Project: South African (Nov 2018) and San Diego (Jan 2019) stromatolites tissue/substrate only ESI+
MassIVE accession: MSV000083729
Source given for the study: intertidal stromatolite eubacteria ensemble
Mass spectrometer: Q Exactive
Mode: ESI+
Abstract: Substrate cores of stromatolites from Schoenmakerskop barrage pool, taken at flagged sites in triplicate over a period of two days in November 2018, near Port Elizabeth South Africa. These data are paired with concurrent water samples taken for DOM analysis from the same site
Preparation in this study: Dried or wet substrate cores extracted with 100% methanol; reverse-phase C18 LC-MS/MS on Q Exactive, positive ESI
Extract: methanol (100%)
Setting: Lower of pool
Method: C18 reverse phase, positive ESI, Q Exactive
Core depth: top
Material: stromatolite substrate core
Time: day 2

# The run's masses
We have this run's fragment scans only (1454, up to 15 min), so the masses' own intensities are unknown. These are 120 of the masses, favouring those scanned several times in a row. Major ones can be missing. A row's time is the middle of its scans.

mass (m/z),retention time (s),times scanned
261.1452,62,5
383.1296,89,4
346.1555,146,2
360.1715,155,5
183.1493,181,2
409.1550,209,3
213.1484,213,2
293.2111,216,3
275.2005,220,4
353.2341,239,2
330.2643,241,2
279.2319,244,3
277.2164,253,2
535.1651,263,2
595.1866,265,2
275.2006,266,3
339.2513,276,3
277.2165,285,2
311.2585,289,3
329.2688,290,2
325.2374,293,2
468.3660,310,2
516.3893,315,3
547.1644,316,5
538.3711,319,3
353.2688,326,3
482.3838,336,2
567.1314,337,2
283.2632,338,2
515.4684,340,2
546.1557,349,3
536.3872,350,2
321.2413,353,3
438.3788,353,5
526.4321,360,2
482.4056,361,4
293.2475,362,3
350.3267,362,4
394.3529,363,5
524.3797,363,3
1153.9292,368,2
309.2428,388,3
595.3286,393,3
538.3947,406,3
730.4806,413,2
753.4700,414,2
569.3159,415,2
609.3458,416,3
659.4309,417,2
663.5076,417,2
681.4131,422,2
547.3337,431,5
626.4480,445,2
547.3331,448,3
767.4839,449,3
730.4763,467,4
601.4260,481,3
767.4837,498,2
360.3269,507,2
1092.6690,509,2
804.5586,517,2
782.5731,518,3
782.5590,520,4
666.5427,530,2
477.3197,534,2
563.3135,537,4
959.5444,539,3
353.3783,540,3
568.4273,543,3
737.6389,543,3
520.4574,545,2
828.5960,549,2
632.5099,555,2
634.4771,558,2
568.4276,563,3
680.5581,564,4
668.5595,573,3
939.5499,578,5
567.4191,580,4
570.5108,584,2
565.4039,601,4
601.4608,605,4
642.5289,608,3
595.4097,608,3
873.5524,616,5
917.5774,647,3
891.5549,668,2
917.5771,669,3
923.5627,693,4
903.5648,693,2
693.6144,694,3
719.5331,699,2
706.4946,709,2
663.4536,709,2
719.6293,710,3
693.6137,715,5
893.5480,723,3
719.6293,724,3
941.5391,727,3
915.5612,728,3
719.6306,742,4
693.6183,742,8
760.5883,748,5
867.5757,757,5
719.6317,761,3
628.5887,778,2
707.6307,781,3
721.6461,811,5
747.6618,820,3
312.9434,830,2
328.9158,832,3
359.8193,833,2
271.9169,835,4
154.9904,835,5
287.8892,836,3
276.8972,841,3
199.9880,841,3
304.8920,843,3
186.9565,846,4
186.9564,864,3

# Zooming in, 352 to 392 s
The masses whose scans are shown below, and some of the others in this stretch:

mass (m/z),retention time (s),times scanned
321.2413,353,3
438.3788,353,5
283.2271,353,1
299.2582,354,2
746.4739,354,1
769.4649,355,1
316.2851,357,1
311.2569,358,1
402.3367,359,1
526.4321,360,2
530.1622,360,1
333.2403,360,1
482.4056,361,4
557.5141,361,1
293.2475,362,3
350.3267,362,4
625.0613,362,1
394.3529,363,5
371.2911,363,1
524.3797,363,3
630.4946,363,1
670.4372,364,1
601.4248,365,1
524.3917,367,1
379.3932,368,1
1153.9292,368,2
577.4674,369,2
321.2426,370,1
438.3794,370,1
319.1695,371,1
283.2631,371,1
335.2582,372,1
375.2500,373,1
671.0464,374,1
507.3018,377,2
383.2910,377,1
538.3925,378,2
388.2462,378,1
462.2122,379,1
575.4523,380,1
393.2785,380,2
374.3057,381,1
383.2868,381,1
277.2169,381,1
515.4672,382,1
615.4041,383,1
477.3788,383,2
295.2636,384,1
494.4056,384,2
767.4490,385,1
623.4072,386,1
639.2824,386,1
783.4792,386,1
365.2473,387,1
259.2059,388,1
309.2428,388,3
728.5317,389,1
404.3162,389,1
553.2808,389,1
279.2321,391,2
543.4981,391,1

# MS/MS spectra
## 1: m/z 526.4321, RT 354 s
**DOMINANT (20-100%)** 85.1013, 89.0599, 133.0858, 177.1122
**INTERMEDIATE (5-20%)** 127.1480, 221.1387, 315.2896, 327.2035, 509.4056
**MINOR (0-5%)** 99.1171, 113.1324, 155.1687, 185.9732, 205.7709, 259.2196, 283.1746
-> Ion C27H60NO8+, likely [M+NH4]+ of C27H56O8; structure open. (p = 0.96).
Assigned peaks:
  m/z 85.1013 C6H13+
  m/z 99.1171 C7H15+
  m/z 113.1324 C8H17+
  m/z 127.1480 C9H19+
  m/z 509.4056 C27H57O8+ (loss of NH3)
Candidates for C27H56O8 [M+NH4]+, with the chance of each:
  CCCCCCCCCCCCCOCCOCCOCCOCCOCCOCCOCCO 0.19
  CCCCCCCCCCCC(C)OCCOCCOCCOCCOCCOCCOCCO (in silico) 0.10
  something else 0.71

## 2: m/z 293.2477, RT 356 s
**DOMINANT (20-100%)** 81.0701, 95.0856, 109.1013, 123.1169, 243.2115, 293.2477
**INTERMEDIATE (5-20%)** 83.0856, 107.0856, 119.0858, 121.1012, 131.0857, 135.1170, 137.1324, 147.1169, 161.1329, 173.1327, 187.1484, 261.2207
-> The ion is C19H33O2+. (p = 1.00).
Assigned peaks:
  m/z 81.0701 C6H9+
  m/z 83.0856 C6H11+
  m/z 95.0856 C7H11+
  m/z 107.0856 C8H11+
  m/z 109.1013 C8H13+
  m/z 119.0858 C9H11+
  m/z 121.1012 C9H13+
  m/z 123.1169 C9H15+
  m/z 131.0857 C10H11+
  m/z 135.1170 C10H15+
  m/z 137.1324 C10H17+
  m/z 147.1169 C11H15+
  m/z 161.1329 C12H17+
  m/z 243.2115 C18H27+
  m/z 261.2207 C18H29O+ (loss of CH4O)
  m/z 293.2477 C19H33O2+ precursor

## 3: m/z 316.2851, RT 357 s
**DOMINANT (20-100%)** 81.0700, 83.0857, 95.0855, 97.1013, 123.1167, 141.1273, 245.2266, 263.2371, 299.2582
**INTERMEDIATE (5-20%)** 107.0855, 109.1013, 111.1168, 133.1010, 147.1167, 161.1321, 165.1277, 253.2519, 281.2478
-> The ion is C18H38NO3+. (p = 1.00).
Assigned peaks:
  m/z 81.0700 C6H9+
  m/z 83.0857 C6H11+
  m/z 95.0855 C7H11+
  m/z 97.1013 C7H13+
  m/z 107.0855 C8H11+
  m/z 109.1013 C8H13+
  m/z 111.1168 C8H15+
  m/z 123.1167 C9H15+
  m/z 133.1010 C10H13+
  m/z 141.1273 C9H17O+
  m/z 147.1167 C11H15+
  m/z 161.1321 C12H17+
  m/z 165.1277 C11H17O+
  m/z 245.2266 C18H29+
  m/z 253.2519 C17H33O+ (loss of CH5NO2)
  m/z 263.2371 C18H31O+ (loss of 2 H2O + NH3)
  m/z 281.2478 C18H33O2+ (loss of H2O + NH3)
  m/z 299.2582 C18H35O3+ (loss of NH3)

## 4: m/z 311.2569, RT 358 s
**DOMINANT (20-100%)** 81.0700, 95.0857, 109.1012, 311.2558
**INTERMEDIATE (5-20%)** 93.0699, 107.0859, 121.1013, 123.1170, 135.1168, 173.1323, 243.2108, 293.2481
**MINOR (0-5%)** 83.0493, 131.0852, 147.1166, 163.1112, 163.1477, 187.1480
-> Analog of FA 20:2; mass difference +1.9793, +O -CH2. Likely C19H34O3, observed as [M+H]+. The formula is firmer than the structure.
Assigned peaks:
  m/z 81.0700 C6H9+
  m/z 83.0493 C5H7O+
  m/z 93.0699 C7H9+
  m/z 95.0857 C7H11+
  m/z 107.0859 C8H11+
  m/z 109.1012 C8H13+
  m/z 121.1013 C9H13+
  m/z 123.1170 C9H15+
  m/z 135.1168 C10H15+
  m/z 147.1166 C11H15+
  m/z 163.1112 C11H15O+
  m/z 163.1477 C12H19+
  m/z 293.2481 C19H33O2+ (loss of H2O)
  m/z 311.2558 C19H35O3+ precursor

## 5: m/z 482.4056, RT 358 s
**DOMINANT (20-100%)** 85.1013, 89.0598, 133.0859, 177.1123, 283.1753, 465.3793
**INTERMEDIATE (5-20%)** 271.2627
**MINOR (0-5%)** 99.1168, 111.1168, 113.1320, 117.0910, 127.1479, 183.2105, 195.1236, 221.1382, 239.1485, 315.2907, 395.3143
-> Ion C25H56NO7+, likely [M+NH4]+ of C25H52O7; structure open. (p = 0.99).
Assigned peaks:
  m/z 85.1013 C6H13+
  m/z 283.1753 C12H27O7+
  m/z 465.3793 C25H53O7+ (loss of NH3)

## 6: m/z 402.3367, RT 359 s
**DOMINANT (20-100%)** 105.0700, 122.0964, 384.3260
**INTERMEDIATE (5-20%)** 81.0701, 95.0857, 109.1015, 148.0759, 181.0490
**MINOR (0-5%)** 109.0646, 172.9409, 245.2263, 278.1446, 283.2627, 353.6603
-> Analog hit: 3-hydroxytetradecanoyl phenethylamine | CCCCCCCCCCCC(O)CC(=O)NCCc1ccccc1 | [M+H]+ | delta +54.0470 | +C4H6. That gives C26H43NO2 ([M+H]+). The scaffold is a hypothesis.
Assigned peaks:
  m/z 81.0701 C6H9+
  m/z 95.0857 C7H11+
  m/z 105.0700 C8H9+
  m/z 109.1015 C8H13+
  m/z 122.0964 C8H12N+
  m/z 148.0759 C9H10NO+
  m/z 245.2263 C18H29+
  m/z 384.3260 C26H42NO+ (loss of H2O)

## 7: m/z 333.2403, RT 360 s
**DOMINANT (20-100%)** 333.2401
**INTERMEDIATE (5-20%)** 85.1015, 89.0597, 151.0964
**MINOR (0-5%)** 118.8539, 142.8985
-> The ion is C19H34NaO3+. Another ion of the same compound would help confirm this. (p = 0.98).
Assigned peaks:
  m/z 85.1015 C6H13+
  m/z 333.2401 C19H34NaO3+ precursor

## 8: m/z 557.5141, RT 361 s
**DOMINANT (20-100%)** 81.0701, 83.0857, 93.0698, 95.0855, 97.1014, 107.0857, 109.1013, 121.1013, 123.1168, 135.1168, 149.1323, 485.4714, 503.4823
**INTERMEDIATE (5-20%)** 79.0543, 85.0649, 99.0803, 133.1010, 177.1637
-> Ion C34H69O5+, likely [M+H]+ of C34H68O5; structure open. (p = 0.97).
Assigned peaks:
  m/z 79.0543 C6H7+
  m/z 81.0701 C6H9+
  m/z 83.0857 C6H11+
  m/z 85.0649 C5H9O+
  m/z 93.0698 C7H9+
  m/z 95.0855 C7H11+
  m/z 97.1014 C7H13+
  m/z 99.0803 C6H11O+
  m/z 107.0857 C8H11+
  m/z 109.1013 C8H13+
  m/z 121.1013 C9H13+
  m/z 123.1168 C9H15+
  m/z 133.1010 C10H13+
  m/z 135.1168 C10H15+
  m/z 149.1323 C11H17+
  m/z 177.1637 C13H21+
  m/z 485.4714 C34H61O+
  m/z 503.4823 C34H63O2+ (loss of 3 H2O)
Candidates for C34H68O5 [M+H]+, with the chance of each:
  2-[2,2,3,3-tetrakis(2-hydroxyethyl)cyclotetracosyl]ethanol, OCCC1CCCCCCCCCCCCCCCCCCCCCC(CCO)(CCO)C1(CCO)CCO 0.29
  cyclotetratriacontane-1,1,2,2,3-pentol, OC1CCCCCCCCCCCCCCCCCCCCCCCCCCCCCCCC(O)(O)C1(O)O 0.07
  [2,2,3,3-tetrakis(hydroxymethyl)cyclononacosyl]methanol, OCC1CCCCCCCCCCCCCCCCCCCCCCCCCCC(CO)(CO)C1(CO)CO 0.06
  something else 0.58

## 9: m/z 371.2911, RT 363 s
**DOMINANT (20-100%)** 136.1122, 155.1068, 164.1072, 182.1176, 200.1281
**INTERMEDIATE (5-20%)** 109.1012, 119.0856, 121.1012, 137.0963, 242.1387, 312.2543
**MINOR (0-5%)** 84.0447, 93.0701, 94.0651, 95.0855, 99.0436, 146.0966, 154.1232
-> The ion is C20H39N2O4+. (p = 1.00). Likely class: Fatty Acyls.
Assigned peaks:
  m/z 95.0855 C7H11+
  m/z 109.1012 C8H13+
  m/z 119.0856 C9H11+
  m/z 121.1012 C9H13+
  m/z 136.1122 C9H14N+
  m/z 137.0963 C9H13O+
  m/z 155.1068 C9H15O2+
  m/z 164.1072 C10H14NO+
  m/z 182.1176 C10H16NO2+
  m/z 200.1281 C10H18NO3+
  m/z 242.1387 C12H20NO4+
  m/z 312.2543 C18H34NO3+ (loss of C2H5NO)

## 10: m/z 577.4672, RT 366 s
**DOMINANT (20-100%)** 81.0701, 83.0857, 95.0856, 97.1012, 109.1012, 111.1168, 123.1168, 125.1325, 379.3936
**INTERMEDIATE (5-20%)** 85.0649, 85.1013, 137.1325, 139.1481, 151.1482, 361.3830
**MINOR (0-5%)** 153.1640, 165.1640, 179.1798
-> [M+H]+ of C32H64O8; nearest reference C(CCCCCCCCCCCCCCCCCCCC(C)O)CC(O)CCOC1OC(CO)C(O)C(O)C1O, or a close isomer. Chain isomers are possible.
Assigned peaks:
  m/z 95.0856 C7H11+
  m/z 97.1012 C7H13+
  m/z 109.1012 C8H13+
  m/z 111.1168 C8H15+
  m/z 123.1168 C9H15+
  m/z 125.1325 C9H17+
  m/z 137.1325 C10H17+
  m/z 139.1481 C10H19+
  m/z 151.1482 C11H19+
  m/z 153.1640 C11H21+
  m/z 165.1640 C12H21+
  m/z 179.1798 C13H23+
  m/z 379.3936 C26H51O+

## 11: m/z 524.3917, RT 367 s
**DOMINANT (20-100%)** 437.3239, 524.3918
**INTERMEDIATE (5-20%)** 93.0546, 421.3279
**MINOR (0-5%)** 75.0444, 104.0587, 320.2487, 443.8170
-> Ion formula probably C28H55NNaO6+. This scan alone may not settle the call. (p = 0.81).
Assigned peaks:
  m/z 93.0546 C3H9O3+
  m/z 421.3279 C24H46NaO4+
  m/z 437.3239 C24H46NaO5+ (loss of C4H9NO)
  m/z 524.3918 C28H55NNaO6+ precursor

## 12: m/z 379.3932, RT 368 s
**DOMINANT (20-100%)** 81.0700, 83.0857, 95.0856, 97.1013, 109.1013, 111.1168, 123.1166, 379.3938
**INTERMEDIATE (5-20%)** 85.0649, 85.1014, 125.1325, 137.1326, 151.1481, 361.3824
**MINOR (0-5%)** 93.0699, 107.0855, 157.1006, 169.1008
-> The ion is C26H51O+. (p = 0.98).
Assigned peaks:
  m/z 81.0700 C6H9+
  m/z 83.0857 C6H11+
  m/z 85.0649 C5H9O+
  m/z 85.1014 C6H13+
  m/z 95.0856 C7H11+
  m/z 97.1013 C7H13+
  m/z 107.0855 C8H11+
  m/z 109.1013 C8H13+
  m/z 111.1168 C8H15+
  m/z 123.1166 C9H15+
  m/z 125.1325 C9H17+
  m/z 137.1326 C10H17+
  m/z 151.1481 C11H19+
  m/z 361.3824 C26H49+ (loss of H2O)
  m/z 379.3938 C26H51O+ precursor

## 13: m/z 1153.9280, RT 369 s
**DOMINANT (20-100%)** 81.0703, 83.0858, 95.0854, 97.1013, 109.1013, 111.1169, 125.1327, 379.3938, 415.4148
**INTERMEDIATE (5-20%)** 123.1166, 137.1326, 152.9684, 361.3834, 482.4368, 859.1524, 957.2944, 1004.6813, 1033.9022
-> Comes out with scan 10, and together they fit one molecule, C32H64O8, as [M+H]+ there and [2M+H]+ here. The ion is then C64H129O16+.
Assigned peaks:
  m/z 81.0703 C6H9+
  m/z 83.0858 C6H11+
  m/z 95.0854 C7H11+
  m/z 97.1013 C7H13+
  m/z 109.1013 C8H13+
  m/z 111.1169 C8H15+
  m/z 123.1166 C9H15+
  m/z 125.1327 C9H17+
  m/z 137.1326 C10H17+
  m/z 361.3834 C26H49+
  m/z 379.3938 C26H51O+
  m/z 415.4148 C26H55O3+

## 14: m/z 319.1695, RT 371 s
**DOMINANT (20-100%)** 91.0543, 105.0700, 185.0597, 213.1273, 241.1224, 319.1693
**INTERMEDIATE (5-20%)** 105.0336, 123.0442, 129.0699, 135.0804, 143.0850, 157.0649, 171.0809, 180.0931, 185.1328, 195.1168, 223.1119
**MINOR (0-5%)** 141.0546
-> Ion C22H23O2+, likely [M+H]+ of C22H22O2; structure open. (p = 0.97).
Assigned peaks:
  m/z 91.0543 C7H7+
  m/z 105.0336 C7H5O+
  m/z 105.0700 C8H9+
  m/z 123.0442 C7H7O2+
  m/z 129.0699 C10H9+
  m/z 135.0804 C9H11O+
  m/z 143.0850 C11H11+
  m/z 157.0649 C11H9O+
  m/z 171.0809 C12H11O+
  m/z 185.0597 C12H9O2+
  m/z 185.1328 C14H17+
  m/z 195.1168 C15H15+
  m/z 213.1273 C15H17O+
  m/z 223.1119 C16H15O+ (loss of C6H8O)
  m/z 241.1224 C16H17O2+ (loss of C6H6)
  m/z 319.1693 C22H23O2+ precursor
Candidates for C22H22O2 [M+H]+, with the chance of each:
  Deoxyenhygrolide B, CC(C)CC1=C(Cc2ccccc2)C(=O)OC1=Cc1ccccc1 0.22
  something else 0.78

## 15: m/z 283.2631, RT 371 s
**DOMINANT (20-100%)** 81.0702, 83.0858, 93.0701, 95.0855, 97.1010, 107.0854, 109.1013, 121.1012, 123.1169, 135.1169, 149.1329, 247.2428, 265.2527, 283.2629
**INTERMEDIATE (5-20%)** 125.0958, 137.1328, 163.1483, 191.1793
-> Ion C18H35O2+, likely [M+H]+ of C18H34O2; structure open. (p = 0.88).
Assigned peaks:
  m/z 81.0702 C6H9+
  m/z 83.0858 C6H11+
  m/z 93.0701 C7H9+
  m/z 95.0855 C7H11+
  m/z 97.1010 C7H13+
  m/z 107.0854 C8H11+
  m/z 109.1013 C8H13+
  m/z 121.1012 C9H13+
  m/z 123.1169 C9H15+
  m/z 125.0958 C8H13O+
  m/z 135.1169 C10H15+
  m/z 137.1328 C10H17+
  m/z 149.1329 C11H17+
  m/z 247.2428 C18H31+ (loss of 2 H2O)
  m/z 265.2527 C18H33O+ (loss of H2O)
  m/z 283.2629 C18H35O2+ precursor

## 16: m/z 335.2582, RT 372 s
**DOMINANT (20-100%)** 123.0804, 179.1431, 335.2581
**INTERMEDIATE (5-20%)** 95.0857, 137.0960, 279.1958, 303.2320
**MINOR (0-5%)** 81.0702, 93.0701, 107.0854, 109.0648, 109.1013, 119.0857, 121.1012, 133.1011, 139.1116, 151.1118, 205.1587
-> The ion is C21H35O3+. (p = 1.00).
Assigned peaks:
  m/z 81.0702 C6H9+
  m/z 93.0701 C7H9+
  m/z 95.0857 C7H11+
  m/z 107.0854 C8H11+
  m/z 109.0648 C7H9O+
  m/z 109.1013 C8H13+
  m/z 119.0857 C9H11+
  m/z 121.1012 C9H13+
  m/z 123.0804 C8H11O+
  m/z 133.1011 C10H13+
  m/z 137.0960 C9H13O+
  m/z 139.1116 C9H15O+
  m/z 151.1118 C10H15O+
  m/z 179.1431 C12H19O+
  m/z 205.1587 C14H21O+
  m/z 279.1958 C17H27O3+ (loss of C4H8)
  m/z 303.2320 C20H31O2+ (loss of CH4O)
  m/z 335.2581 C21H35O3+ precursor

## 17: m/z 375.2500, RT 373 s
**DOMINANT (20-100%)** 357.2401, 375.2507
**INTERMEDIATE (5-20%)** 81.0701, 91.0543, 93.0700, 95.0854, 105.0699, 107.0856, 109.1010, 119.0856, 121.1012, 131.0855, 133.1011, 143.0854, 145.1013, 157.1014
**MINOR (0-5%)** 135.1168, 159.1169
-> Neutral losses: H2O to 357.2401. Candidate ion formulas, none certain: C18H35N2O6+ 0.84; C21H36NaO4+ 0.10. If right, neutral C18H34N2O6, [M+H]+. Assuming C18H35N2O6+: peaks explained: 357.2401 C18H33N2O5+, 159.1169 C12H15+, 157.1014 C12H13+, 145.1013 C11H13+, 143.0854 C11H11+, 135.1168 C10H15+, 133.1011 C10H13+, 131.0855 C10H11+, 121.1012 C9H13+, 119.0856 C9H11+, 109.1010 C8H13+, 107.0856 C8H11+, 105.0699 C8H9+, 95.0854 C7H11+, 93.0700 C7H9+, 91.0543 C7H7+, 81.0701 C6H9+.

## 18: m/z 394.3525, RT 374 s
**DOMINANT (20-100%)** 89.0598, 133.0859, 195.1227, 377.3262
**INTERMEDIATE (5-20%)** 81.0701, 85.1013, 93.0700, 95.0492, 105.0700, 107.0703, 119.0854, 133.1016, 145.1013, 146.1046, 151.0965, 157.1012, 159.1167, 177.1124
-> Ion C21H48NO5+, likely [M+NH4]+ of C21H44O5; structure open. (p = 0.89).
Assigned peaks:
  m/z 81.0701 C6H9+
  m/z 85.1013 C6H13+
  m/z 93.0700 C7H9+
  m/z 95.0492 C6H7O+
  m/z 105.0700 C8H9+
  m/z 107.0703 C4H11O3+
  m/z 119.0854 C9H11+
  m/z 133.1016 C10H13+
  m/z 145.1013 C11H13+
  m/z 151.0965 C6H15O4+
  m/z 159.1167 C12H15+
  m/z 195.1227 C8H19O5+
  m/z 377.3262 C21H45O5+ (loss of NH3)
Candidates for C21H44O5 [M+NH4]+, with the chance of each:
  2-[2-[2-(2-tridecoxyethoxy)ethoxy]ethoxy]ethanol, CCCCCCCCCCCCCOCCOCCOCCOCCO 0.13
  2-[2-[2-(2-tridecan-7-yloxyethoxy)ethoxy]ethoxy]ethanol, CCCCCCC(CCCCCC)OCCOCCOCCOCCO 0.06
  CCCCCCCCCCCC(C)OCCOCCOCCOCCO (in silico) 0.04
  something else 0.77

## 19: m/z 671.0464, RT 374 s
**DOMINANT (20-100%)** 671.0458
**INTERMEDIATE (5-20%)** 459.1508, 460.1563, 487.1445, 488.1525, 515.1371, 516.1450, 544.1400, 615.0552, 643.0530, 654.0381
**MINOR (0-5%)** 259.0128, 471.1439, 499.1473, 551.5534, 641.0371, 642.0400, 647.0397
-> Neutral losses: CO to 643.0530, CH2O to 641.0371.

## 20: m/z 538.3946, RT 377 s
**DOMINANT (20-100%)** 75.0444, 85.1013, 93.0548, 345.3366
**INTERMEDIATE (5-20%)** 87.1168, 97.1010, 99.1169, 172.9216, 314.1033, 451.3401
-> Ion C27H56NO9+, likely [M+NH4]+ of C27H52O9; structure open. (p = 0.98). Likely class: Organooxygen compounds.
Assigned peaks:
  m/z 75.0444 C3H7O2+
  m/z 85.1013 C6H13+
  m/z 87.1168 C6H15+
  m/z 93.0548 C3H9O3+
  m/z 97.1010 C7H13+
  m/z 99.1169 C7H15+
  m/z 345.3366 C21H45O3+
Candidates for C27H52O9 [M+NH4]+, with the chance of each:
  CCCCCCCCCCCCCCCCCCOCC(O)COC1OC(C(=O)O)C(O)C(O)C1O (in silico) 0.14
  CCCCCCCCCCCCCCCCCCOCC(CO)OC1OC(C(=O)O)C(O)C(O)C1O (in silico) 0.03
  something else 0.83

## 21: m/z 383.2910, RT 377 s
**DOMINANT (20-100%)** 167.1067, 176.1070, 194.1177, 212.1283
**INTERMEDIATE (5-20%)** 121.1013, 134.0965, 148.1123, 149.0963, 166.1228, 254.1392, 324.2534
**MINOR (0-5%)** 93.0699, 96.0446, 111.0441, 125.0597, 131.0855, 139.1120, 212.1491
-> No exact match. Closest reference: nadolol, CC(C)(C)NCC(O)COc1cccc2c1CC(O)C(O)C2 ([M+NH4]+ 327.2278), shifted by +56.0626 (+C4H8). Ion C21H39N2O4+, neutral C21H35NO4.
Assigned peaks:
  m/z 93.0699 C7H9+
  m/z 96.0446 C5H6NO+
  m/z 111.0441 C6H7O2+
  m/z 121.1013 C9H13+
  m/z 125.0597 C7H9O2+
  m/z 131.0855 C10H11+
  m/z 134.0965 C9H12N+
  m/z 139.1120 C9H15O+
  m/z 148.1123 C10H14N+
  m/z 149.0963 C10H13O+
  m/z 166.1228 C10H16NO+
  m/z 167.1067 C10H15O2+
  m/z 176.1070 C11H14NO+
  m/z 194.1177 C11H16NO2+
  m/z 212.1283 C11H18NO3+
  m/z 324.2534 C19H34NO3+ (loss of C2H5NO)

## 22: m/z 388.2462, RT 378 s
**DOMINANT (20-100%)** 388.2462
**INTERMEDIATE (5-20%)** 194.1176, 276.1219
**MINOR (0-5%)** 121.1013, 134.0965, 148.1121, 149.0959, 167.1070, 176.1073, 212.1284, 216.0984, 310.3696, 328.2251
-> Appears at about the same time as scan 21, and together they fit one molecule, C21H35NO4, as [M+NH4]+ there and [M+Na]+ here. So this ion is probably C21H35NNaO4+.
Assigned peaks:
  m/z 121.1013 C9H13+
  m/z 134.0965 C9H12N+
  m/z 148.1121 C10H14N+
  m/z 149.0959 C10H13O+
  m/z 167.1070 C10H15O2+
  m/z 176.1073 C11H14NO+
  m/z 194.1176 C11H16NO2+
  m/z 212.1284 C11H18NO3+
  m/z 276.1219 C13H19NNaO4+
  m/z 328.2251 C19H31NNaO2+ (loss of C2H4O2)
  m/z 388.2462 C21H35NNaO4+ precursor

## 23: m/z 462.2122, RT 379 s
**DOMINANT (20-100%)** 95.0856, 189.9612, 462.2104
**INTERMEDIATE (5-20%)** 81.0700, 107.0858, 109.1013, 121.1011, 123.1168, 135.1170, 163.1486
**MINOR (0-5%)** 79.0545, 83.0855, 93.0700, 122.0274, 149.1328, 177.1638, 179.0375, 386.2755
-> Candidate ion formulas, none certain: C24H32NO8+ 0.72. If right, neutral C24H28O8, [M+NH4]+. Assuming C24H32NO8+: assigned ions: 189.9612 C4NO8+, 177.1638 C13H21+, 163.1486 C12H19+, 149.1328 C11H17+, 135.1170 C10H15+, 123.1168 C9H15+, 121.1011 C9H13+, 109.1013 C8H13+, 107.0858 C8H11+, 95.0856 C7H11+, 81.0700 C6H9+.

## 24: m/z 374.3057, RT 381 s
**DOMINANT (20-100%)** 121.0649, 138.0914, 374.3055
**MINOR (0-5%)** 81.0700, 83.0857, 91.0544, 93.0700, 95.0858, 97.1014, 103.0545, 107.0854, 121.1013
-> Ion C24H40NO2+, likely [M+H]+ of C24H39NO2; structure open. (p = 0.97). Likely class: Phenols.
Assigned peaks:
  m/z 121.0649 C8H9O+
  m/z 138.0914 C8H12NO+
  m/z 374.3055 C24H40NO2+ precursor

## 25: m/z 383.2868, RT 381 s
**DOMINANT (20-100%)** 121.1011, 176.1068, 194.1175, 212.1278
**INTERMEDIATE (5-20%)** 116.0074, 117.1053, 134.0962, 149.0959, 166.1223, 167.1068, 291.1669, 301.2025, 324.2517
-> Small ions: 149.0959 C10H13O+, 134.0962 C9H12N+, 121.1011 C9H13+.

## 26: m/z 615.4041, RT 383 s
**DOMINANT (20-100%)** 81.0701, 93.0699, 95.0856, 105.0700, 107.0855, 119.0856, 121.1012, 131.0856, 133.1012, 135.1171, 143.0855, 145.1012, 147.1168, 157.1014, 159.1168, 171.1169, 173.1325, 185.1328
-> The ion is C40H55O5+. (p = 0.98).
Assigned peaks:
  m/z 81.0701 C6H9+
  m/z 93.0699 C7H9+
  m/z 95.0856 C7H11+
  m/z 105.0700 C8H9+
  m/z 107.0855 C8H11+
  m/z 119.0856 C9H11+
  m/z 121.1012 C9H13+
  m/z 131.0856 C10H11+
  m/z 133.1012 C10H13+
  m/z 135.1171 C10H15+
  m/z 143.0855 C11H11+
  m/z 145.1012 C11H13+
  m/z 147.1168 C11H15+
  m/z 157.1014 C12H13+
  m/z 159.1168 C12H15+
  m/z 171.1169 C13H15+
  m/z 173.1325 C13H17+
  m/z 185.1328 C14H17+

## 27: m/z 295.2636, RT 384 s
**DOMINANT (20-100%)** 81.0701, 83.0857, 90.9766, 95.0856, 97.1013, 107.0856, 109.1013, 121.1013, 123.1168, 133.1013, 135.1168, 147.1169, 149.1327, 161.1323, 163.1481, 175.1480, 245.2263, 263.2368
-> Ion C19H35O2+, likely [M+H]+ of C19H34O2; structure open. (p = 0.83). Likely class: Fatty Acyls.
Assigned peaks:
  m/z 81.0701 C6H9+
  m/z 83.0857 C6H11+
  m/z 95.0856 C7H11+
  m/z 97.1013 C7H13+
  m/z 107.0856 C8H11+
  m/z 109.1013 C8H13+
  m/z 121.1013 C9H13+
  m/z 123.1168 C9H15+
  m/z 133.1013 C10H13+
  m/z 135.1168 C10H15+
  m/z 147.1169 C11H15+
  m/z 149.1327 C11H17+
  m/z 161.1323 C12H17+
  m/z 163.1481 C12H19+
  m/z 245.2263 C18H29+
  m/z 263.2368 C18H31O+ (loss of CH4O)

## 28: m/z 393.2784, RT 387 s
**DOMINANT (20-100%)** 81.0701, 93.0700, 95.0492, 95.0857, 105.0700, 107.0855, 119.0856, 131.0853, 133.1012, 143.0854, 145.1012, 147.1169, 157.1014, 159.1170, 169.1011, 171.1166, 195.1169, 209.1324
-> Ion C27H37O2+, likely [M+H]+ of C27H36O2; structure open. (p = 0.75).
Assigned peaks:
  m/z 81.0701 C6H9+
  m/z 93.0700 C7H9+
  m/z 95.0492 C6H7O+
  m/z 95.0857 C7H11+
  m/z 105.0700 C8H9+
  m/z 107.0855 C8H11+
  m/z 119.0856 C9H11+
  m/z 131.0853 C10H11+
  m/z 133.1012 C10H13+
  m/z 143.0854 C11H11+
  m/z 145.1012 C11H13+
  m/z 147.1169 C11H15+
  m/z 157.1014 C12H13+
  m/z 159.1170 C12H15+
  m/z 169.1011 C13H13+
  m/z 171.1166 C13H15+
  m/z 195.1169 C15H15+
  m/z 209.1324 C16H17+
Candidates for C27H36O2 [M+H]+, with the chance of each:
  3-hydroxy-10'-apo-alpha-carotenal, CC(C=CC=O)=CC=CC=C(C)C=CC=C(C)C=CC1C(C)=CC(O)CC1(C)C 0.37
  something else 0.63

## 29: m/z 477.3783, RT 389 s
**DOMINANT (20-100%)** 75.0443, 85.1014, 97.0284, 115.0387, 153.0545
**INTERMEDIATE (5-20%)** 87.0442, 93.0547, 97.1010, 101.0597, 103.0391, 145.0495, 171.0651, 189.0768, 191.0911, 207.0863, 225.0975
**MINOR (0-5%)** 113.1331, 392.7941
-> Ion C26H53O7+, likely [M+H]+ of C26H52O7; structure open. (p = 0.97). Likely class: Glycerolipids.
Assigned peaks:
  m/z 75.0443 C3H7O2+
  m/z 85.1014 C6H13+
  m/z 87.0442 C4H7O2+
  m/z 93.0547 C3H9O3+
  m/z 97.0284 C5H5O2+
  m/z 97.1010 C7H13+
  m/z 101.0597 C5H9O2+
  m/z 103.0391 C4H7O3+
  m/z 113.1331 C8H17+
  m/z 115.0387 C5H7O3+
  m/z 145.0495 C6H9O4+
  m/z 153.0545 C8H9O3+
  m/z 171.0651 C8H11O4+
  m/z 189.0768 C8H13O5+
  m/z 191.0911 C8H15O5+
  m/z 207.0863 C8H15O6+
  m/z 225.0975 C8H17O7+
Candidates for C26H52O7 [M+H]+, with the chance of each:
  CCCCCCCCCCCCCCCCCCOCC(O)COC1C(O)C(O)C(O)C1O (in silico) 0.13
  CCCCCCCCCCCCCCCCCCOCC(CO)OC1OCC(O)C(O)C1O 0.04
  2-(2-hydroxy-3-octadecoxypropoxy)oxane-3,4,5-triol, CCCCCCCCCCCCCCCCCCOCC(O)COC1OCC(O)C(O)C1O 0.03
  CC(C)CCCCCCCCCCCCCCCOCC(O)COC1C(O)C(O)C(O)C1O (in silico) 0.03
  something else 0.77

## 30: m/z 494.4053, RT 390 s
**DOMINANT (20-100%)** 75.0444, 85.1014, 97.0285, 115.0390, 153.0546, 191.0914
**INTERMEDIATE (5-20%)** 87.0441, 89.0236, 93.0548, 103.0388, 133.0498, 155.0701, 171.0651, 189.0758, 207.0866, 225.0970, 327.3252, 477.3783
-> Comes out with scan 29, and the two masses fit one molecule, C26H52O7, as [M+H]+ there and [M+NH4]+ here. The ion is then C26H56NO7+.
Assigned peaks:
  m/z 75.0444 C3H7O2+
  m/z 85.1014 C6H13+
  m/z 87.0441 C4H7O2+
  m/z 89.0236 C3H5O3+
  m/z 93.0548 C3H9O3+
  m/z 97.0285 C5H5O2+
  m/z 103.0388 C4H7O3+
  m/z 115.0390 C5H7O3+
  m/z 133.0498 C5H9O4+
  m/z 153.0546 C8H9O3+
  m/z 155.0701 C8H11O3+
  m/z 171.0651 C8H11O4+
  m/z 189.0758 C8H13O5+
  m/z 191.0914 C8H15O5+
  m/z 207.0866 C8H15O6+
  m/z 225.0970 C8H17O7+
  m/z 327.3252 C21H43O2+
  m/z 477.3783 C26H53O7+ (loss of NH3)
Candidates for C26H52O7 [M+NH4]+, with the chance of each:
  CCCCCCCCCCCCCCCCCCOCC(O)COC1C(O)C(O)C(O)C1O (in silico) 0.11
  CC(C)CCCCCCCCCCCCCCCOCC(O)COC1C(O)C(O)C(O)C1O (in silico) 0.03
  something else 0.86

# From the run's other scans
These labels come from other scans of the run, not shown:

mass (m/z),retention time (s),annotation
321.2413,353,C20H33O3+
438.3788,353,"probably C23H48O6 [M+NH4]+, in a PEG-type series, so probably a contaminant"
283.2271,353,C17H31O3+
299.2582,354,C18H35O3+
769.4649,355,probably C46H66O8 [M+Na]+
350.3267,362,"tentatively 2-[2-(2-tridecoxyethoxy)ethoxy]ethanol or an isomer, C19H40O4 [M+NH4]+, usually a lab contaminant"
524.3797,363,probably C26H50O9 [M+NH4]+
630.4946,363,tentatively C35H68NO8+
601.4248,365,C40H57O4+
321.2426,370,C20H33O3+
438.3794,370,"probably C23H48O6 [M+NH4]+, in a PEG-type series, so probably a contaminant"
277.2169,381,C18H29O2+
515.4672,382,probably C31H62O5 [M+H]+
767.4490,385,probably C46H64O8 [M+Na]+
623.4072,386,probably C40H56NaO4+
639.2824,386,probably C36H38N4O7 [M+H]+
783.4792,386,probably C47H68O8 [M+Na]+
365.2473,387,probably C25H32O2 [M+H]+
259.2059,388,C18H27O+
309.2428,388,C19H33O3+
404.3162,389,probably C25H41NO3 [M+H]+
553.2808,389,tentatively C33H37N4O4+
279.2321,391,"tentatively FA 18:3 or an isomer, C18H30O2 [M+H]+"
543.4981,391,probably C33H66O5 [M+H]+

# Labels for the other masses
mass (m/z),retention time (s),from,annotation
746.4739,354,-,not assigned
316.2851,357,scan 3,C18H38NO3+
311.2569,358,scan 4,probably C19H34O3 [M+H]+
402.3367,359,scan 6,probably C26H43NO2 [M+H]+
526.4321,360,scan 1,"probably C27H56O8 [M+NH4]+, in a PEG-type series, so probably a contaminant"
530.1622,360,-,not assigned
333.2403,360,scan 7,probably C19H34NaO3+
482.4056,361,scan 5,"probably C25H52O7 [M+NH4]+, in a PEG-type series, so probably a contaminant"
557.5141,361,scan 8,probably C34H68O5 [M+H]+
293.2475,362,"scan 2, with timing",probably [M+H-H2O]+ of the molecule that gives 311.2569 (C19H34O3)
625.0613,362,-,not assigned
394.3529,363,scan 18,"probably C21H44O5 [M+NH4]+, in a PEG-type series, so probably a contaminant"
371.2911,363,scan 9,C20H39N2O4+
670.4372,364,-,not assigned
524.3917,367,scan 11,tentatively C28H55NNaO6+
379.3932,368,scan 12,C26H51O+
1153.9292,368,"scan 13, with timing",probably [2M+H]+ of the molecule that gives 577.4674 (C32H64O8)
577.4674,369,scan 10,"tentatively CC(O)CCCCCCCCCCCCCCCCCCCCCC(O)CCOC1OC(CO)C(O)C(O)C1O or an isomer, C32H64O8 [M+H]+"
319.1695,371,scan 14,probably C22H22O2 [M+H]+
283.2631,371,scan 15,probably C18H34O2 [M+H]+
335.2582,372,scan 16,C21H35O3+
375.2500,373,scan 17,not assigned
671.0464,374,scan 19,not assigned
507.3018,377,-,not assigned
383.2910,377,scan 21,probably C21H35NO4 [M+NH4]+
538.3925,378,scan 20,probably C27H52O9 [M+NH4]+
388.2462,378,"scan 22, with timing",probably [M+Na]+ of the molecule that gives 383.2910 (C21H35NO4)
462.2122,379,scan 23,not assigned
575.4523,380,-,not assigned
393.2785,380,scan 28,probably C27H36O2 [M+H]+
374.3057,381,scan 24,probably C24H39NO2 [M+H]+
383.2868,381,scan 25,not assigned
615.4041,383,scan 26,C40H55O5+
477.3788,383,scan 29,probably C26H52O7 [M+H]+
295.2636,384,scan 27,probably C19H34O2 [M+H]+
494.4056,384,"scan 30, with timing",probably [M+NH4]+ of the molecule that gives 477.3788 (C26H52O7)
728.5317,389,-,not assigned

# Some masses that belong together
- At 358 s, 2 masses probably come from one molecule, C19H34O3: 311.2569 [M+H]+ and 293.2475 [M+H-H2O]+.
- At 369 s, 2 masses probably come from one molecule, tentatively CC(O)CCCCCCCCCCCCCCCCCCCCCC(O)CCOC1OC(CO)C(O)C(O)C1O or an isomer (C32H64O8): 577.4674 [M+H]+ and 1153.9292 [2M+H]+.
- At 377 s, 2 masses probably come from one molecule, C21H35NO4: 383.2910 [M+NH4]+ and 388.2462 [M+Na]+.
- At 383 s, 2 masses probably come from one molecule, C26H52O7: 477.3788 [M+H]+ and 494.4056 [M+NH4]+.